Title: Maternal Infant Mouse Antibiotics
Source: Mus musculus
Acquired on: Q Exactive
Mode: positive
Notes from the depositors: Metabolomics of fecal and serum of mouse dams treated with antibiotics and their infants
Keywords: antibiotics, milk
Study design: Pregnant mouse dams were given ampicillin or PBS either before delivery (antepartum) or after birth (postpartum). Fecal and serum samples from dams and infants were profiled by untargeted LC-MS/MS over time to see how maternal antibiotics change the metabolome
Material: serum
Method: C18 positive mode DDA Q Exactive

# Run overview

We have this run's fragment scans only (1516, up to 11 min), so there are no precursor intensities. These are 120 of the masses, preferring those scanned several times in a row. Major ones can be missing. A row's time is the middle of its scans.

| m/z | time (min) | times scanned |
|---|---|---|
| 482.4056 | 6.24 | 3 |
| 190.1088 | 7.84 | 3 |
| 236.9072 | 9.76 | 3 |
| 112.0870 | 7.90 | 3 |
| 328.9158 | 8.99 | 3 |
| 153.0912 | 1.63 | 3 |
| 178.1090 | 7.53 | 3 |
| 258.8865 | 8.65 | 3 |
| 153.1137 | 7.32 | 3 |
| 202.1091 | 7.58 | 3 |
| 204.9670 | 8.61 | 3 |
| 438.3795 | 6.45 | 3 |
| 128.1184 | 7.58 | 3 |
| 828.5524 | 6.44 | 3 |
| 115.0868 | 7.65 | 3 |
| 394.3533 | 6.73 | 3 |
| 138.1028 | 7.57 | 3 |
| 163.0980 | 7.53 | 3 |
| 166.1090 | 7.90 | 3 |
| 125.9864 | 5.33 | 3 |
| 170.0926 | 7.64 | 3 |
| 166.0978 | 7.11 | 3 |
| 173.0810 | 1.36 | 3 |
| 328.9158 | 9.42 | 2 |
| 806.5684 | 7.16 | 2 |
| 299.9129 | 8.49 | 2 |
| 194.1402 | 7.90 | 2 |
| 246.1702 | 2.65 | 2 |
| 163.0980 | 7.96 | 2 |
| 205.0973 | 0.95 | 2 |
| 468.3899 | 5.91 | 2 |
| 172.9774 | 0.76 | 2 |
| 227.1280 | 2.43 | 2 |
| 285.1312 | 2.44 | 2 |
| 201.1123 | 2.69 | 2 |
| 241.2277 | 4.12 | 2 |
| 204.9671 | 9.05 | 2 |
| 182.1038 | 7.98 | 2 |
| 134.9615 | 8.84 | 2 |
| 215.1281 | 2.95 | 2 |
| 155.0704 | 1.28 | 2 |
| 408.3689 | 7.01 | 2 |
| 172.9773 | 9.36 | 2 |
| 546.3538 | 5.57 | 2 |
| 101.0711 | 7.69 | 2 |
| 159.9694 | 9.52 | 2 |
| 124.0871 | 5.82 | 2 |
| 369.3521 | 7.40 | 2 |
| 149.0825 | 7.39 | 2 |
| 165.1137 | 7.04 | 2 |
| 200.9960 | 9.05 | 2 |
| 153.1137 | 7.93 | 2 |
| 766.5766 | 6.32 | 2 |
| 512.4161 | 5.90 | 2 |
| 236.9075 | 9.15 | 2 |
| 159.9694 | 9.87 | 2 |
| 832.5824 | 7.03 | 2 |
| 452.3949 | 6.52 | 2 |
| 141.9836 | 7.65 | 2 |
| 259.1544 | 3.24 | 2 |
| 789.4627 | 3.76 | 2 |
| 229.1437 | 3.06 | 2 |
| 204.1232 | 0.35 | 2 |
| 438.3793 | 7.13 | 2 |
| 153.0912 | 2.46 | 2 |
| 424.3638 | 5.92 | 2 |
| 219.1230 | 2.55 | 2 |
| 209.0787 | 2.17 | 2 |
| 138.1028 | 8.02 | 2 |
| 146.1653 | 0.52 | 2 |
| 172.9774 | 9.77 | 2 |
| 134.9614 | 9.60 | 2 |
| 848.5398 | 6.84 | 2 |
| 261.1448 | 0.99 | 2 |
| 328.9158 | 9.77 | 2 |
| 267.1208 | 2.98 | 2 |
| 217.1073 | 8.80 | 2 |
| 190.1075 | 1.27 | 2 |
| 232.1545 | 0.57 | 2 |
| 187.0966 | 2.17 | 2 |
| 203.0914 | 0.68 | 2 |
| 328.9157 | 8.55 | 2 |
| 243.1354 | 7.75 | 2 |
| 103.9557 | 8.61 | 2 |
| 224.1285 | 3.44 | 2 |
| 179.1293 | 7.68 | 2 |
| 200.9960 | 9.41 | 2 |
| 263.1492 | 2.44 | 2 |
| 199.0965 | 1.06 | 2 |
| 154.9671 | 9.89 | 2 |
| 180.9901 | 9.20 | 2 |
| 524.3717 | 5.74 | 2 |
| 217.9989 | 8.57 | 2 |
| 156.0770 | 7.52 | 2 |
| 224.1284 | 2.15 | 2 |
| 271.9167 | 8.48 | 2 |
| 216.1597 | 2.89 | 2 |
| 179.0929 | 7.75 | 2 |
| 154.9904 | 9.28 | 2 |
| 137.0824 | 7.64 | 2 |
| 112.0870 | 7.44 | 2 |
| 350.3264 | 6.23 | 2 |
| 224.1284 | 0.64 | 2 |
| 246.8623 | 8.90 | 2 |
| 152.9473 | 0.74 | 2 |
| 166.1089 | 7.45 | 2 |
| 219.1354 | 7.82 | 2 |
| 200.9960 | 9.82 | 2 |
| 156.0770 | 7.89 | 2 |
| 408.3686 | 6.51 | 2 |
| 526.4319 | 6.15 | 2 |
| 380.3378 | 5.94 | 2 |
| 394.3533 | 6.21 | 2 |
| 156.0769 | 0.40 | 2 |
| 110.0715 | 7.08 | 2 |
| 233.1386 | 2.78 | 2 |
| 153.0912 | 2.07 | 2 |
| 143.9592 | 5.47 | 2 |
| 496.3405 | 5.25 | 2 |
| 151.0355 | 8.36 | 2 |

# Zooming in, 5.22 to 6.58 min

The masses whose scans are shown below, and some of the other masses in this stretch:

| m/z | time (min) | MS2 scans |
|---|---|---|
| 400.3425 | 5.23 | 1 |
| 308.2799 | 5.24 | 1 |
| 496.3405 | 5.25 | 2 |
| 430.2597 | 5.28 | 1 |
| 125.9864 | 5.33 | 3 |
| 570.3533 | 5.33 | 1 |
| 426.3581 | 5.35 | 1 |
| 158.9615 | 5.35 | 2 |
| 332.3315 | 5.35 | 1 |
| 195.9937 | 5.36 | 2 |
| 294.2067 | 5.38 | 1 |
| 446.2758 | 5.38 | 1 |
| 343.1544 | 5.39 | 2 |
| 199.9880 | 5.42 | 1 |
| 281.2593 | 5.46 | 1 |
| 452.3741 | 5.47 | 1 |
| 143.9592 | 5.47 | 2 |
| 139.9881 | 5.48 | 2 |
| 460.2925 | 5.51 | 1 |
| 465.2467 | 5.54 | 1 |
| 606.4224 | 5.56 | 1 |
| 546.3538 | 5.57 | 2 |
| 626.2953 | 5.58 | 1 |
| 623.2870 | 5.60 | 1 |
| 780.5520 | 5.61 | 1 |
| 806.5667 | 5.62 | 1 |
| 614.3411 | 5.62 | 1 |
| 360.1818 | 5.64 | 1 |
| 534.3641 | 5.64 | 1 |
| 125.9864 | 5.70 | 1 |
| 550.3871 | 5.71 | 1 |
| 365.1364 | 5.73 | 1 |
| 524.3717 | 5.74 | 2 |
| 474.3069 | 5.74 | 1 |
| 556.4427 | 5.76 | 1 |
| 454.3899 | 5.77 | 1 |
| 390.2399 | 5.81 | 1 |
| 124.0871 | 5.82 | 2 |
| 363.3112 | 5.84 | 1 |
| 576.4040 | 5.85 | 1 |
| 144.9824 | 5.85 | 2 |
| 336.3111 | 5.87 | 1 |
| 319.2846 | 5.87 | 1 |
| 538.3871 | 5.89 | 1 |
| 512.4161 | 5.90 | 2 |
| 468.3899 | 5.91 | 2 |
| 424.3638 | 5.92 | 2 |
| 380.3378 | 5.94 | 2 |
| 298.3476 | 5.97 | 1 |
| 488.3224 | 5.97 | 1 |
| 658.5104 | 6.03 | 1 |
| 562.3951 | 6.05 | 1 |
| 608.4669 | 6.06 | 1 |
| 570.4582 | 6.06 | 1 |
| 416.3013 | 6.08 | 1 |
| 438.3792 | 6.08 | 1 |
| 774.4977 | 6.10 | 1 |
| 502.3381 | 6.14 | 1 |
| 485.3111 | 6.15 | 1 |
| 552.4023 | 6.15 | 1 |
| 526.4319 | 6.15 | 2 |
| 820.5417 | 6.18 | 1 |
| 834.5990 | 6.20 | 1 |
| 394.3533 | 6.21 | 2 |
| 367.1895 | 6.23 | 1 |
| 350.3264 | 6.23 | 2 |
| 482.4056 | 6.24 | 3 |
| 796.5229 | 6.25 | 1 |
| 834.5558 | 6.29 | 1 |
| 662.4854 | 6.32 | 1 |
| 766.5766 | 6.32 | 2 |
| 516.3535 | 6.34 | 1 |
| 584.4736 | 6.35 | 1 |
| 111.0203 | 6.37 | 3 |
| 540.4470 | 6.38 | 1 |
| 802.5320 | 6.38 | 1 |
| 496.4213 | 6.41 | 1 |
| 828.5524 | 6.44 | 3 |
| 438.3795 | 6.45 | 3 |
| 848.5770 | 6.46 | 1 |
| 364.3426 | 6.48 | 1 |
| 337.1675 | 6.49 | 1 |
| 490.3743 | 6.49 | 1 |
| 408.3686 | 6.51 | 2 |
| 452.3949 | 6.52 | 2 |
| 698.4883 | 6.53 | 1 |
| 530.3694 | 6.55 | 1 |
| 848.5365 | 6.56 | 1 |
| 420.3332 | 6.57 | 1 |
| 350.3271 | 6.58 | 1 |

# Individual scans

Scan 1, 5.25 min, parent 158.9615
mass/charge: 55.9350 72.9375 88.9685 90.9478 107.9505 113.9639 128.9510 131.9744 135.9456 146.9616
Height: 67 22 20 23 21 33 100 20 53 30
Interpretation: Reads as salt cluster ion. Estimated probability 0.80.

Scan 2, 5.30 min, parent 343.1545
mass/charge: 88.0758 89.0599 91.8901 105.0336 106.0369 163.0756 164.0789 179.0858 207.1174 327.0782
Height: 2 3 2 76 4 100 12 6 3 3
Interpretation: [M+H]+ of C20H22O5; best candidate, uncertain: Di(propylene glycol) dibenzoate, CC(COCC(C)OC(=O)c1ccccc1)OC(=O)c1ccccc1. Estimated probability 0.60. Likely class: Benzene and substituted derivatives.
Peaks:
- 105.0336 = C7H5O+
- 163.0756 = C10H11O2+ (loss of C10H12O3)
- 179.0858 = C14H11+ (loss of C6H12O5)
Ranked candidates for C20H22O5 [M+H]+:
- Di(propylene glycol) dibenzoate, CC(COCC(C)OC(=O)c1ccccc1)OC(=O)c1ccccc1 (0.60)
- 2-(2-benzoyloxypropoxy)propyl benzoate, CC(COC(=O)c1ccccc1)OCC(C)OC(=O)c1ccccc1 (0.11)
- 3-(3-benzoyloxypropoxy)propyl benzoate, O=C(OCCCOCCCOC(=O)c1ccccc1)c1ccccc1 (0.10)
- 2-(1-benzoyloxypropan-2-yloxy)propyl benzoate, CC(COC(=O)c1ccccc1)OC(C)COC(=O)c1ccccc1 (0.09)
- not listed (0.10)

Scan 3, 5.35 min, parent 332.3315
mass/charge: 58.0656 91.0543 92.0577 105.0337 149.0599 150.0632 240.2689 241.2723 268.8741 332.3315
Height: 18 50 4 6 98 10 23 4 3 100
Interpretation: Composition C23H42N+; not identified further.

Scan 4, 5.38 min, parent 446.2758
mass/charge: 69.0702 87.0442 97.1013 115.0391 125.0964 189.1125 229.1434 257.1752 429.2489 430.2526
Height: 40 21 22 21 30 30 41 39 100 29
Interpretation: Likely formula C22H36O8 ([M+NH4]+, ion C22H40NO8+). Estimated probability 0.95.
Peaks:
- 69.0702 = C5H9+
- 87.0442 = C4H7O2+
- 97.1013 = C7H13+
- 115.0391 = C5H7O3+
- 125.0964 = C8H13O+
- 189.1125 = C9H17O4+
- 229.1434 = C12H21O4+
- 257.1752 = C14H25O4+ (loss of C8H15NO4)
- 429.2489 = C22H37O8+ (loss of NH3)

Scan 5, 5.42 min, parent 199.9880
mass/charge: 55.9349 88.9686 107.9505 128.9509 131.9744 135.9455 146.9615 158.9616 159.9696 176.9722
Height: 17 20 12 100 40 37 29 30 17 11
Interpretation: Reads as inorganic or metal-containing ion. Estimated probability 0.80.

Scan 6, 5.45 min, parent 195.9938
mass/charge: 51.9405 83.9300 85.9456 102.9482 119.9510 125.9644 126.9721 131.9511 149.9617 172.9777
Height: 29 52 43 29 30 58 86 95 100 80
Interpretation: Reads as inorganic or metal-containing ion. Estimated probability 0.80.

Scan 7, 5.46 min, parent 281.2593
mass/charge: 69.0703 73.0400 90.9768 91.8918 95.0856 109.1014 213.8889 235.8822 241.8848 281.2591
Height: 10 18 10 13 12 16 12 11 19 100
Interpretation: Tentative composition C17H33N2O+. This scan alone may not settle the call.

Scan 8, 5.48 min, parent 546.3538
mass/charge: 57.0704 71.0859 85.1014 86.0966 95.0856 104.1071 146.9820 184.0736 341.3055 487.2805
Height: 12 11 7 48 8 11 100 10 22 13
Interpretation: Likely formula C26H54NO7P ([M+Na]+, ion C26H54NNaO7P+). Estimated probability 1.00. Likely class: Glycerophospholipids.
Peaks:
- 57.0704 = C4H9+
- 71.0859 = C5H11+
- 85.1014 = C6H13+
- 86.0966 = C5H12N+
- 95.0856 = C7H11+
- 104.1071 = C5H14NO+
- 146.9820 = C2H5NaO4P+
- 341.3055 = C21H41O3+
- 487.2805 = C23H45NaO7P+ (loss of C3H9N)

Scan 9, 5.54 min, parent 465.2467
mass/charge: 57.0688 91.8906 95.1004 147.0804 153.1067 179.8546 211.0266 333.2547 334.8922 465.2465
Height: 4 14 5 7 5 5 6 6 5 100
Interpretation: Composition C23H38NaO8+; not identified further. This ion alone may not settle the call.

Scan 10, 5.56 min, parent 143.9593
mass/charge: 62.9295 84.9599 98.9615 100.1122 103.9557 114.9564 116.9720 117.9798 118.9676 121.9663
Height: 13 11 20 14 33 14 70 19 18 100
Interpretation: Reads as inorganic or metal-containing ion. Estimated probability 0.80.

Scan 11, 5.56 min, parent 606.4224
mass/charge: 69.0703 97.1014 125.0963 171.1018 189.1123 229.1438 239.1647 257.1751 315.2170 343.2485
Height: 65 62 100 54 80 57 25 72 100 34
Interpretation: Tentative composition C31H60NO10+. Estimated probability 0.86.
Peaks:
- 69.0703 = C5H9+
- 97.1014 = C7H13+
- 125.0963 = C8H13O+
- 171.1018 = C9H15O3+
- 189.1123 = C9H17O4+
- 229.1438 = C12H21O4+
- 239.1647 = C14H23O3+
- 257.1751 = C14H25O4+
- 315.2170 = C17H31O5+
- 343.2485 = C19H35O5+

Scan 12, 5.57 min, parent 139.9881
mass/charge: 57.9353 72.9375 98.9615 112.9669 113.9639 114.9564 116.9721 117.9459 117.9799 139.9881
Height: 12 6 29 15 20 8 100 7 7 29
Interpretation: Reads as inorganic or metal-containing ion. Estimated probability 0.80.

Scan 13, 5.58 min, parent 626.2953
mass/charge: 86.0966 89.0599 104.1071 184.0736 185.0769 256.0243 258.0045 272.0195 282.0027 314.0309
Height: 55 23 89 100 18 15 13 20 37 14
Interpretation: Small ions: 104.1071 C5H14NO+, 89.0599 C4H9O2+, 86.0966 C5H12N+. Commonly read as 104.1071 (choline), 89.0599 (polyethylene glycol unit), though other structures fit.

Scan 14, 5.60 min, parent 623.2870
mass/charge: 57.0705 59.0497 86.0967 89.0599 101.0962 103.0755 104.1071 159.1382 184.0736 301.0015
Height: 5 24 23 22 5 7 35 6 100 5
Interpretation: Small ions: 159.1382 C9H19O2+, 104.1071 C5H14NO+, 103.0755 C5H11O2+, 89.0599 C4H9O2+, 86.0967 C5H12N+. Commonly read as 104.1071 (choline), 89.0599 (polyethylene glycol unit), though other structures fit.

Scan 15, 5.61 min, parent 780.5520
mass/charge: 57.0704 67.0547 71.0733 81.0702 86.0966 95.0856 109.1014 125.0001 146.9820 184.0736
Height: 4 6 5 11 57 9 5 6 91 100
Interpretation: Tentatively the lipid PC 36:5 (C44H78NO8P, [M+H]+). Estimated probability 0.68.
Peaks:
- 57.0704 = C4H9+
- 67.0547 = C5H7+
- 81.0702 = C6H9+
- 86.0966 = C5H12N+
- 95.0856 = C7H11+
- 109.1014 = C8H13+
- 125.0001 = C2H6O4P+
- 184.0736 = C5H15NO4P+

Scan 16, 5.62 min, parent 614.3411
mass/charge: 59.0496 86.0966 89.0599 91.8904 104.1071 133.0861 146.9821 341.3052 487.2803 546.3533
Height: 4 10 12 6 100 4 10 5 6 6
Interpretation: Small ions: 104.1071 C5H14NO+, 89.0599 C4H9O2+, 86.0966 C5H12N+. Commonly read as 104.1071 (choline), though other structures fit.

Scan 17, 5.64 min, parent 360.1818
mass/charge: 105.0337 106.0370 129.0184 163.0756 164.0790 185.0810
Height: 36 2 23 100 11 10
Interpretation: [M+NH4]+ of C20H22O5; best candidate, uncertain: Di(propylene glycol) dibenzoate, CC(COCC(C)OC(=O)c1ccccc1)OC(=O)c1ccccc1. Estimated probability 0.61. Likely class: Benzene and substituted derivatives.
Peaks:
- 105.0337 = C7H5O+
- 129.0184 = C5H5O4+
- 163.0756 = C10H11O2+ (loss of C10H15NO3)
- 185.0810 = C9H13O4+ (loss of C11H13NO)
Ranked candidates for C20H22O5 [M+NH4]+:
- Di(propylene glycol) dibenzoate, CC(COCC(C)OC(=O)c1ccccc1)OC(=O)c1ccccc1 (0.61)
- 2-(2-benzoyloxypropoxy)propyl benzoate, CC(COC(=O)c1ccccc1)OCC(C)OC(=O)c1ccccc1 (0.14)
- 2-(1-benzoyloxypropan-2-yloxy)propyl benzoate, CC(COC(=O)c1ccccc1)OC(C)COC(=O)c1ccccc1 (0.06)
- 3-(3-benzoyloxypropoxy)propyl benzoate, O=C(OCCCOCCCOC(=O)c1ccccc1)c1ccccc1 (0.04)
- not listed (0.15)

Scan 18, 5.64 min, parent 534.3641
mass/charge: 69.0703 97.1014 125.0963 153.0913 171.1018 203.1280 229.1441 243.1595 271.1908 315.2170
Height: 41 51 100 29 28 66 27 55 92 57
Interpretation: Likely formula C27H48O9 ([M+NH4]+, ion C27H52NO9+). Estimated probability 0.84.
Peaks:
- 69.0703 = C5H9+
- 97.1014 = C7H13+
- 125.0963 = C8H13O+
- 153.0913 = C9H13O2+
- 171.1018 = C9H15O3+
- 203.1280 = C10H19O4+
- 229.1441 = C12H21O4+
- 243.1595 = C13H23O4+
- 271.1908 = C15H27O4+
- 315.2170 = C17H31O5+

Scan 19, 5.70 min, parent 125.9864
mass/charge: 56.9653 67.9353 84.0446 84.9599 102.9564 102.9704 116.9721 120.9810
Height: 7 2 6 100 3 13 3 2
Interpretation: Reads as calcium adduct ion (CaC3H4NO2+). Estimated probability 0.65.

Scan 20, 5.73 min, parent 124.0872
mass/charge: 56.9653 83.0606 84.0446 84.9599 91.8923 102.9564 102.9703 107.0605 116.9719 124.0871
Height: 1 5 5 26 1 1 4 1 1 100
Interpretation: Tentative composition C6H10N3+. This spectrum alone may not be enough to confirm it.

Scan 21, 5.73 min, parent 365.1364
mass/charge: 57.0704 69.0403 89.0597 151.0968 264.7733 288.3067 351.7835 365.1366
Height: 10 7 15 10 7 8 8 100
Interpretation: [M+Na]+ of C20H22O5; best candidate, uncertain: Di(propylene glycol) dibenzoate, CC(COCC(C)OC(=O)c1ccccc1)OC(=O)c1ccccc1. Estimated probability 0.57. Likely class: Benzene and substituted derivatives. This ion alone may not settle the call.
Peaks:
- 57.0704 = C4H9+
- 151.0968 = C6H15O4+
- 365.1366 = C20H22NaO5+ precursor

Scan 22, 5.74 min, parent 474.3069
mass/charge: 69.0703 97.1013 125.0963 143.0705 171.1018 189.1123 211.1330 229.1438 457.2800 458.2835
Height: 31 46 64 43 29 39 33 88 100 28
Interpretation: Composition C24H44NO8+; not identified further. Estimated probability 0.98.
Peaks:
- 69.0703 = C5H9+
- 97.1013 = C7H13+
- 125.0963 = C8H13O+
- 143.0705 = C7H11O3+
- 171.1018 = C9H15O3+
- 189.1123 = C9H17O4+
- 211.1330 = C12H19O3+
- 229.1438 = C12H21O4+
- 457.2800 = C24H41O8+ (loss of NH3)

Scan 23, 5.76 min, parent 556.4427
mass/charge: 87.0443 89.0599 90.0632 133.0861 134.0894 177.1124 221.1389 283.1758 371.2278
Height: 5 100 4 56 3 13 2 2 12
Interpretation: Likely Octaethylene glycol monododecyl ether, CCCCCCCCCCCCOCCOCCOCCOCCOCCOCCOCCOCCO or a close isomer (C28H58O9, [M+NH4]+). Estimated probability 0.74. Likely class: Organooxygen compounds.
Peaks:
- 87.0443 = C4H7O2+
- 89.0599 = C4H9O2+
- 133.0861 = C6H13O3+
- 177.1124 = C8H17O4+
- 371.2278 = C16H35O9+ (loss of C12H27N)

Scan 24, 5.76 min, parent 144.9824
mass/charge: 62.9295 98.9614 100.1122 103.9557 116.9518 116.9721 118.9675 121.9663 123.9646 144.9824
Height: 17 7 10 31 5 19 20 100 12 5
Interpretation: Reads as inorganic or metal-containing ion. Estimated probability 0.80.

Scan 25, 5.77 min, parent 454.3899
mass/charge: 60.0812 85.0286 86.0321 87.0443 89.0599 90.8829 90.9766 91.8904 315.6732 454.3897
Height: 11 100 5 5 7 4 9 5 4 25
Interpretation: Composition C27H52NO4+; not identified further. This scan alone may not settle the call. Estimated probability 0.95.
Peaks:
- 60.0812 = C3H10N+
- 85.0286 = C4H5O2+
- 87.0443 = C4H7O2+
- 454.3897 = C27H52NO4+ precursor

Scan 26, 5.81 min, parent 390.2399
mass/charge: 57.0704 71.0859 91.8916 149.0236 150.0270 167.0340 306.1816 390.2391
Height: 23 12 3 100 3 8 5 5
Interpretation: Small ions: 71.0859 C5H11+, 57.0704 C4H9+. Tentative formulas, best first: C21H32N3O4+, score 0.09.

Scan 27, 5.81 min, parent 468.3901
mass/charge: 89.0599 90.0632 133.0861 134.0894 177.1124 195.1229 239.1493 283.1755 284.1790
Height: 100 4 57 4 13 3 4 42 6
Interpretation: Likely formula C24H50O7 ([M+NH4]+, ion C24H54NO7+). Estimated probability 0.84. Likely class: Organooxygen compounds.
Peaks:
- 283.1755 = C12H27O7+ (loss of C12H27N)
Ranked candidates for C24H50O7 [M+NH4]+:
- Hexaethylene glycol monododecyl ether, CCCCCCCCCCCCOCCOCCOCCOCCOCCOCCO (0.38)
- CCCCCCCCCCC(C)OCCOCCOCCOCCOCCOCCO (in silico) (0.05)
- not listed (0.57)

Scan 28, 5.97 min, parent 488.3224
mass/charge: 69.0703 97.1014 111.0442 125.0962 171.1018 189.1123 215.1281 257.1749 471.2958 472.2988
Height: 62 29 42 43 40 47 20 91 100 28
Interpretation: Likely formula C25H42O8 ([M+NH4]+, ion C25H46NO8+). Estimated probability 0.94.
Peaks:
- 69.0703 = C5H9+
- 97.1014 = C7H13+
- 111.0442 = C6H7O2+
- 125.0962 = C8H13O+
- 171.1018 = C9H15O3+
- 189.1123 = C9H17O4+
- 215.1281 = C11H19O4+
- 257.1749 = C14H25O4+
- 471.2958 = C25H43O8+ (loss of NH3)
Ranked candidates for C25H42O8 [M+NH4]+:
- CC1(C)COC(=O)CCCCCCCC(=O)OCC(C)(C)COC(=O)CCCCC(=O)OC1 (in silico) (0.10)
- not listed (0.90)

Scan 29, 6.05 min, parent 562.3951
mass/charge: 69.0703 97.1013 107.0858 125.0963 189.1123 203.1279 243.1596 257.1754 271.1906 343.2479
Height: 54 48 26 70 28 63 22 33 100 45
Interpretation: Likely formula C29H52O9 ([M+NH4]+, ion C29H56NO9+). Estimated probability 0.95. Likely class: Fatty Acyls.
Peaks:
- 69.0703 = C5H9+
- 97.1013 = C7H13+
- 107.0858 = C8H11+
- 125.0963 = C8H13O+
- 189.1123 = C9H17O4+
- 203.1279 = C10H19O4+
- 243.1596 = C13H23O4+
- 257.1754 = C14H25O4+
- 271.1906 = C15H27O4+
- 343.2479 = C19H35O5+

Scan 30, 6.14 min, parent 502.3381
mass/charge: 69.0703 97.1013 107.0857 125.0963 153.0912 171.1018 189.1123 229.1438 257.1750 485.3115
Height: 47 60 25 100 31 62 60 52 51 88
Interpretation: Likely formula C26H44O8 ([M+NH4]+, ion C26H48NO8+). Estimated probability 0.90.
Peaks:
- 69.0703 = C5H9+
- 97.1013 = C7H13+
- 107.0857 = C8H11+
- 125.0963 = C8H13O+
- 153.0912 = C9H13O2+
- 171.1018 = C9H15O3+
- 189.1123 = C9H17O4+
- 229.1438 = C12H21O4+
- 257.1750 = C14H25O4+
- 485.3115 = C26H45O8+ (loss of NH3)

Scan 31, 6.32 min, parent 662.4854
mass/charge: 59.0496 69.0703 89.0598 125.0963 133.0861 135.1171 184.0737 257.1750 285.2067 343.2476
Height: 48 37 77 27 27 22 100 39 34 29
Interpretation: Small ions: 135.1171 C10H15+, 133.0861 C6H13O3+, 125.0963 C8H13O+, 89.0598 C4H9O2+, 69.0703 C5H9+, 59.0496 C3H7O+. Commonly read as 133.0861 (polyethylene glycol unit), 89.0598 (polyethylene glycol unit), though other structures fit.

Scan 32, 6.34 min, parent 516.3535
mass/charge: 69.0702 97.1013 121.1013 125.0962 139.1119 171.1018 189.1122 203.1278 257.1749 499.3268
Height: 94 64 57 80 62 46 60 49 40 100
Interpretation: Tentative composition C27H50NO8+. Estimated probability 0.56.
Peaks:
- 69.0702 = C5H9+
- 97.1013 = C7H13+
- 121.1013 = C9H13+
- 125.0962 = C8H13O+
- 139.1119 = C9H15O+
- 171.1018 = C9H15O3+
- 189.1122 = C9H17O4+
- 203.1278 = C10H19O4+
- 257.1749 = C14H25O4+
- 499.3268 = C27H47O8+ (loss of NH3)

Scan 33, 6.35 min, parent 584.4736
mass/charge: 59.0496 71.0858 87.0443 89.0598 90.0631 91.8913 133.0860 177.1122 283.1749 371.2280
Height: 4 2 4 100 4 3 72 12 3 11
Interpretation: [M+NH4]+ of C30H62O9; a weak lead is CCCCCCCCCCCCCCOCCOCCOCCOCCOCCOCCOCCOCCO or something close to it. Estimated probability 0.59. Likely class: Organooxygen compounds.
Peaks:
- 87.0443 = C4H7O2+
- 89.0598 = C4H9O2+
- 133.0860 = C6H13O3+
- 177.1122 = C8H17O4+
- 371.2280 = C16H35O9+

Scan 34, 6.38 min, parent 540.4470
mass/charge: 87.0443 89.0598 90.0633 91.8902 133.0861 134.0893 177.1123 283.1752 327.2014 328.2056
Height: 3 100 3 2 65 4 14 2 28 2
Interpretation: [M+NH4]+ of C28H58O8; a weak lead is CCCCCCCCCCCCCCOCCOCCOCCOCCOCCOCCOCCO or something close to it. Estimated probability 0.60. Likely class: Organooxygen compounds.
Peaks:
- 327.2014 = C14H31O8+

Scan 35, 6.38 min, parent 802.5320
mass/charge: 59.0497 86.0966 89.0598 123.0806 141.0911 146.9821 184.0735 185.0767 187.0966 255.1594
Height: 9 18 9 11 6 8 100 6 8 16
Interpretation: Small ions: 141.0911 C8H13O2+, 123.0806 C8H11O+, 89.0598 C4H9O2+, 86.0966 C5H12N+, 59.0497 C3H7O+.

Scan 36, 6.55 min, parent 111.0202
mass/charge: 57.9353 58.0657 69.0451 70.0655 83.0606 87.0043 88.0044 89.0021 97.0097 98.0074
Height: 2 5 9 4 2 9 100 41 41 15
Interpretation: No annotation.

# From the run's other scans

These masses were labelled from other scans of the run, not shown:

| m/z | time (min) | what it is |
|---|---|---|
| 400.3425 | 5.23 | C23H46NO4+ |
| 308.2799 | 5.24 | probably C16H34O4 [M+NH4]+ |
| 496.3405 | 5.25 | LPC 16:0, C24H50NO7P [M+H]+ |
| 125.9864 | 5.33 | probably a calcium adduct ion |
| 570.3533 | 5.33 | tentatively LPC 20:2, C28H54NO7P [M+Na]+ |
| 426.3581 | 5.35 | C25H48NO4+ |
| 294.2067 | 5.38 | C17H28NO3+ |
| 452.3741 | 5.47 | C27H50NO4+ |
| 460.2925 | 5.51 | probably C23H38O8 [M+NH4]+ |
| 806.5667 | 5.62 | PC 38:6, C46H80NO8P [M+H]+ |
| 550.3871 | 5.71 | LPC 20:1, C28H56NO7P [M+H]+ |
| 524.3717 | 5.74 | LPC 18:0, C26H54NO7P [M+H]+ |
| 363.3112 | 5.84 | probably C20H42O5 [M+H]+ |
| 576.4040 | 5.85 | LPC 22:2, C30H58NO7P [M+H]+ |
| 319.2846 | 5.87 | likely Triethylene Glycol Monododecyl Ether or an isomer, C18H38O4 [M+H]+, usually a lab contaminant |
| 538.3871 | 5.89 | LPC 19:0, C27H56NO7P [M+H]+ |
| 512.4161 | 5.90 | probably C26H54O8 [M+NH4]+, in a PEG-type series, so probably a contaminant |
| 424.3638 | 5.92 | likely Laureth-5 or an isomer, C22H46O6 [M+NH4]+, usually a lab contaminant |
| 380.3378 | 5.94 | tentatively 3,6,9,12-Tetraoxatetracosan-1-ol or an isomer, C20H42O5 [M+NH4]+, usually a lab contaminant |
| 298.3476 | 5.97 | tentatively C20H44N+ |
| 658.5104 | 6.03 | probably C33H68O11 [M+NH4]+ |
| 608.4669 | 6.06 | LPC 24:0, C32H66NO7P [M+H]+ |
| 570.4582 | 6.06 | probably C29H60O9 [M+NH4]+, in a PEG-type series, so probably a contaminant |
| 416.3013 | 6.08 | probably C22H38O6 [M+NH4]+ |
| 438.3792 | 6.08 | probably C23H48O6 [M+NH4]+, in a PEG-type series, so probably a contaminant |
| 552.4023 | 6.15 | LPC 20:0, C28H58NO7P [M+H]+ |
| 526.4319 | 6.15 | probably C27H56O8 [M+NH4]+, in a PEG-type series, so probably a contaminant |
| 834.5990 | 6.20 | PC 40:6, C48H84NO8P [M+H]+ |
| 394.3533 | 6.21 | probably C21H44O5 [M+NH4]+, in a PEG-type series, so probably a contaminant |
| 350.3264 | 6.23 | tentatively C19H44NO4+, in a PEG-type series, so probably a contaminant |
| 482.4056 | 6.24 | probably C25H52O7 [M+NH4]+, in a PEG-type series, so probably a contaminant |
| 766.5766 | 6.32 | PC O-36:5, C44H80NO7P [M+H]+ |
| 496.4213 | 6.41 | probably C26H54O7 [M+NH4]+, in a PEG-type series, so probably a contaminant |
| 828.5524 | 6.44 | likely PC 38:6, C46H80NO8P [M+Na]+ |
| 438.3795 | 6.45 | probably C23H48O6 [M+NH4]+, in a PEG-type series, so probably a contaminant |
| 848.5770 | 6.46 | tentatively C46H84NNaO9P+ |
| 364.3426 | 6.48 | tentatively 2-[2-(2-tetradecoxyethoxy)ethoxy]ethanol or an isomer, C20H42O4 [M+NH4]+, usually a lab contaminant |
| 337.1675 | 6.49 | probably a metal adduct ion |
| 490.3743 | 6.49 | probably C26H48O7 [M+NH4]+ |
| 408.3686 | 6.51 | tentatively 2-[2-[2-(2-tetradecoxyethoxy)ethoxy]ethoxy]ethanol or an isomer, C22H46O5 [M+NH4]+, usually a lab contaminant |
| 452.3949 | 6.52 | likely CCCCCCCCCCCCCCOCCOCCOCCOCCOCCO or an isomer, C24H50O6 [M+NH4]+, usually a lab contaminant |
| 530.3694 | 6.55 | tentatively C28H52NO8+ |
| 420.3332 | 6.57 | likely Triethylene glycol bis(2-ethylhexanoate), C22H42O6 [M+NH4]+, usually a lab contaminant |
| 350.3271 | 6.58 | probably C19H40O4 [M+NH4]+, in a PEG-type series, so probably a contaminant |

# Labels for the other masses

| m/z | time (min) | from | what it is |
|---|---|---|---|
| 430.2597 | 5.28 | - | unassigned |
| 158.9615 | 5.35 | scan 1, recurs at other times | probably a salt cluster ion (perhaps background, or a peak's tail) |
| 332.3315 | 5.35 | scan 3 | probably C23H42N+ |
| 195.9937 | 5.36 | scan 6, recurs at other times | probably an inorganic or metal-containing ion (perhaps background, or a peak's tail) |
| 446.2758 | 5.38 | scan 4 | probably C22H36O8 [M+NH4]+ |
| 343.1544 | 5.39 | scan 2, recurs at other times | tentatively Di(propylene glycol) dibenzoate, C20H22O5 [M+H]+, usually a lab contaminant (perhaps background, or a peak's tail) |
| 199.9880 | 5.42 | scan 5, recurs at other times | probably an inorganic or metal-containing ion (perhaps background, or a peak's tail) |
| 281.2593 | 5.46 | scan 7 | tentatively C17H33N2O+ |
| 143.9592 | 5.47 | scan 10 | probably an inorganic or metal-containing ion |
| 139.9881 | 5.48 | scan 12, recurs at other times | probably an inorganic or metal-containing ion (perhaps background, or a peak's tail) |
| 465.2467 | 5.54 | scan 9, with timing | probably [M+Na]+ of the molecule that gives 460.2925 (C23H38O8) |
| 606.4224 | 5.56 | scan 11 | tentatively C31H60NO10+ |
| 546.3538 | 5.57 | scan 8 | probably C26H54NO7P [M+Na]+ |
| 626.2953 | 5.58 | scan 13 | unassigned |
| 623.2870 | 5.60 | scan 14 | unassigned |
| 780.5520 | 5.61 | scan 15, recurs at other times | tentatively PC 36:5, C44H78NO8P [M+H]+ (perhaps background, or a peak's tail) |
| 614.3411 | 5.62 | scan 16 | unassigned |
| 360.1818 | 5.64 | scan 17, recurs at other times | tentatively Di(propylene glycol) dibenzoate, C20H22O5 [M+NH4]+, usually a lab contaminant (perhaps background, or a peak's tail) |
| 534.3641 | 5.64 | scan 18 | probably C27H48O9 [M+NH4]+ |
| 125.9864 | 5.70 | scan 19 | probably a calcium adduct ion |
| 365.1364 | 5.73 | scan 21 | tentatively Di(propylene glycol) dibenzoate, C20H22O5 [M+Na]+, usually a lab contaminant |
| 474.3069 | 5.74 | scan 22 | C24H44NO8+ |
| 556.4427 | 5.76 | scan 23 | likely Octaethylene glycol monododecyl ether or an isomer, C28H58O9 [M+NH4]+, usually a lab contaminant |
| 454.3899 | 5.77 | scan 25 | probably C27H52NO4+ |
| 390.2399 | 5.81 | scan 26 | unassigned |
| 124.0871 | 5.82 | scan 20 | tentatively C6H10N3+ |
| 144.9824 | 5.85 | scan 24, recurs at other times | probably an inorganic or metal-containing ion (perhaps background, or a peak's tail) |
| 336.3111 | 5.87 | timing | probably [M+NH4]+ of the molecule that gives 319.2846 (likely Triethylene Glycol Monododecyl Ether or an isomer), usually a lab contaminant |
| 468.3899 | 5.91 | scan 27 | probably C24H50O7 [M+NH4]+, in a PEG-type series, so probably a contaminant |
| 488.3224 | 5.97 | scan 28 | probably C25H42O8 [M+NH4]+ |
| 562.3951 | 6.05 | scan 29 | probably C29H52O9 [M+NH4]+ |
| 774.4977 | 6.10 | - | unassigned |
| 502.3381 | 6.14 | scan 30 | probably C26H44O8 [M+NH4]+ |
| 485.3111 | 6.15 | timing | probably [M+H]+ of the molecule that gives 502.3381 (C26H44O8) |
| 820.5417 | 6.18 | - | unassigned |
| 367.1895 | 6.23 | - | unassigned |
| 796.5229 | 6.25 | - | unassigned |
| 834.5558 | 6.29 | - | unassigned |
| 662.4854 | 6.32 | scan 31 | unassigned |
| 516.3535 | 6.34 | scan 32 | tentatively C27H50NO8+ |
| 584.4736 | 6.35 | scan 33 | tentatively CCCCCCCCCCCCCCOCCOCCOCCOCCOCCOCCOCCOCCO or an isomer, C30H62O9 [M+NH4]+, usually a lab contaminant |
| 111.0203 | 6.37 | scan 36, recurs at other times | unassigned (perhaps background, or a peak's tail) |
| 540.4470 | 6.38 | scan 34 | tentatively CCCCCCCCCCCCCCOCCOCCOCCOCCOCCOCCOCCO or an isomer, C28H58O8 [M+NH4]+, usually a lab contaminant |
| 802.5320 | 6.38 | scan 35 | unassigned |
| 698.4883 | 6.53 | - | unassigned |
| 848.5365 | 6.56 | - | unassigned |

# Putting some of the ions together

- At 5.51 min, 2 masses probably come from one molecule, C23H38O8: 460.2925 [M+NH4]+ and 465.2467 [M+Na]+.
- At 5.87 min, 2 masses probably come from one molecule, likely Triethylene Glycol Monododecyl Ether or an isomer (C18H38O4), usually a lab contaminant: 319.2846 [M+H]+ and 336.3111 [M+NH4]+.
- At 6.14 min, 2 masses probably come from one molecule, C26H44O8: 502.3381 [M+NH4]+ and 485.3111 [M+H]+.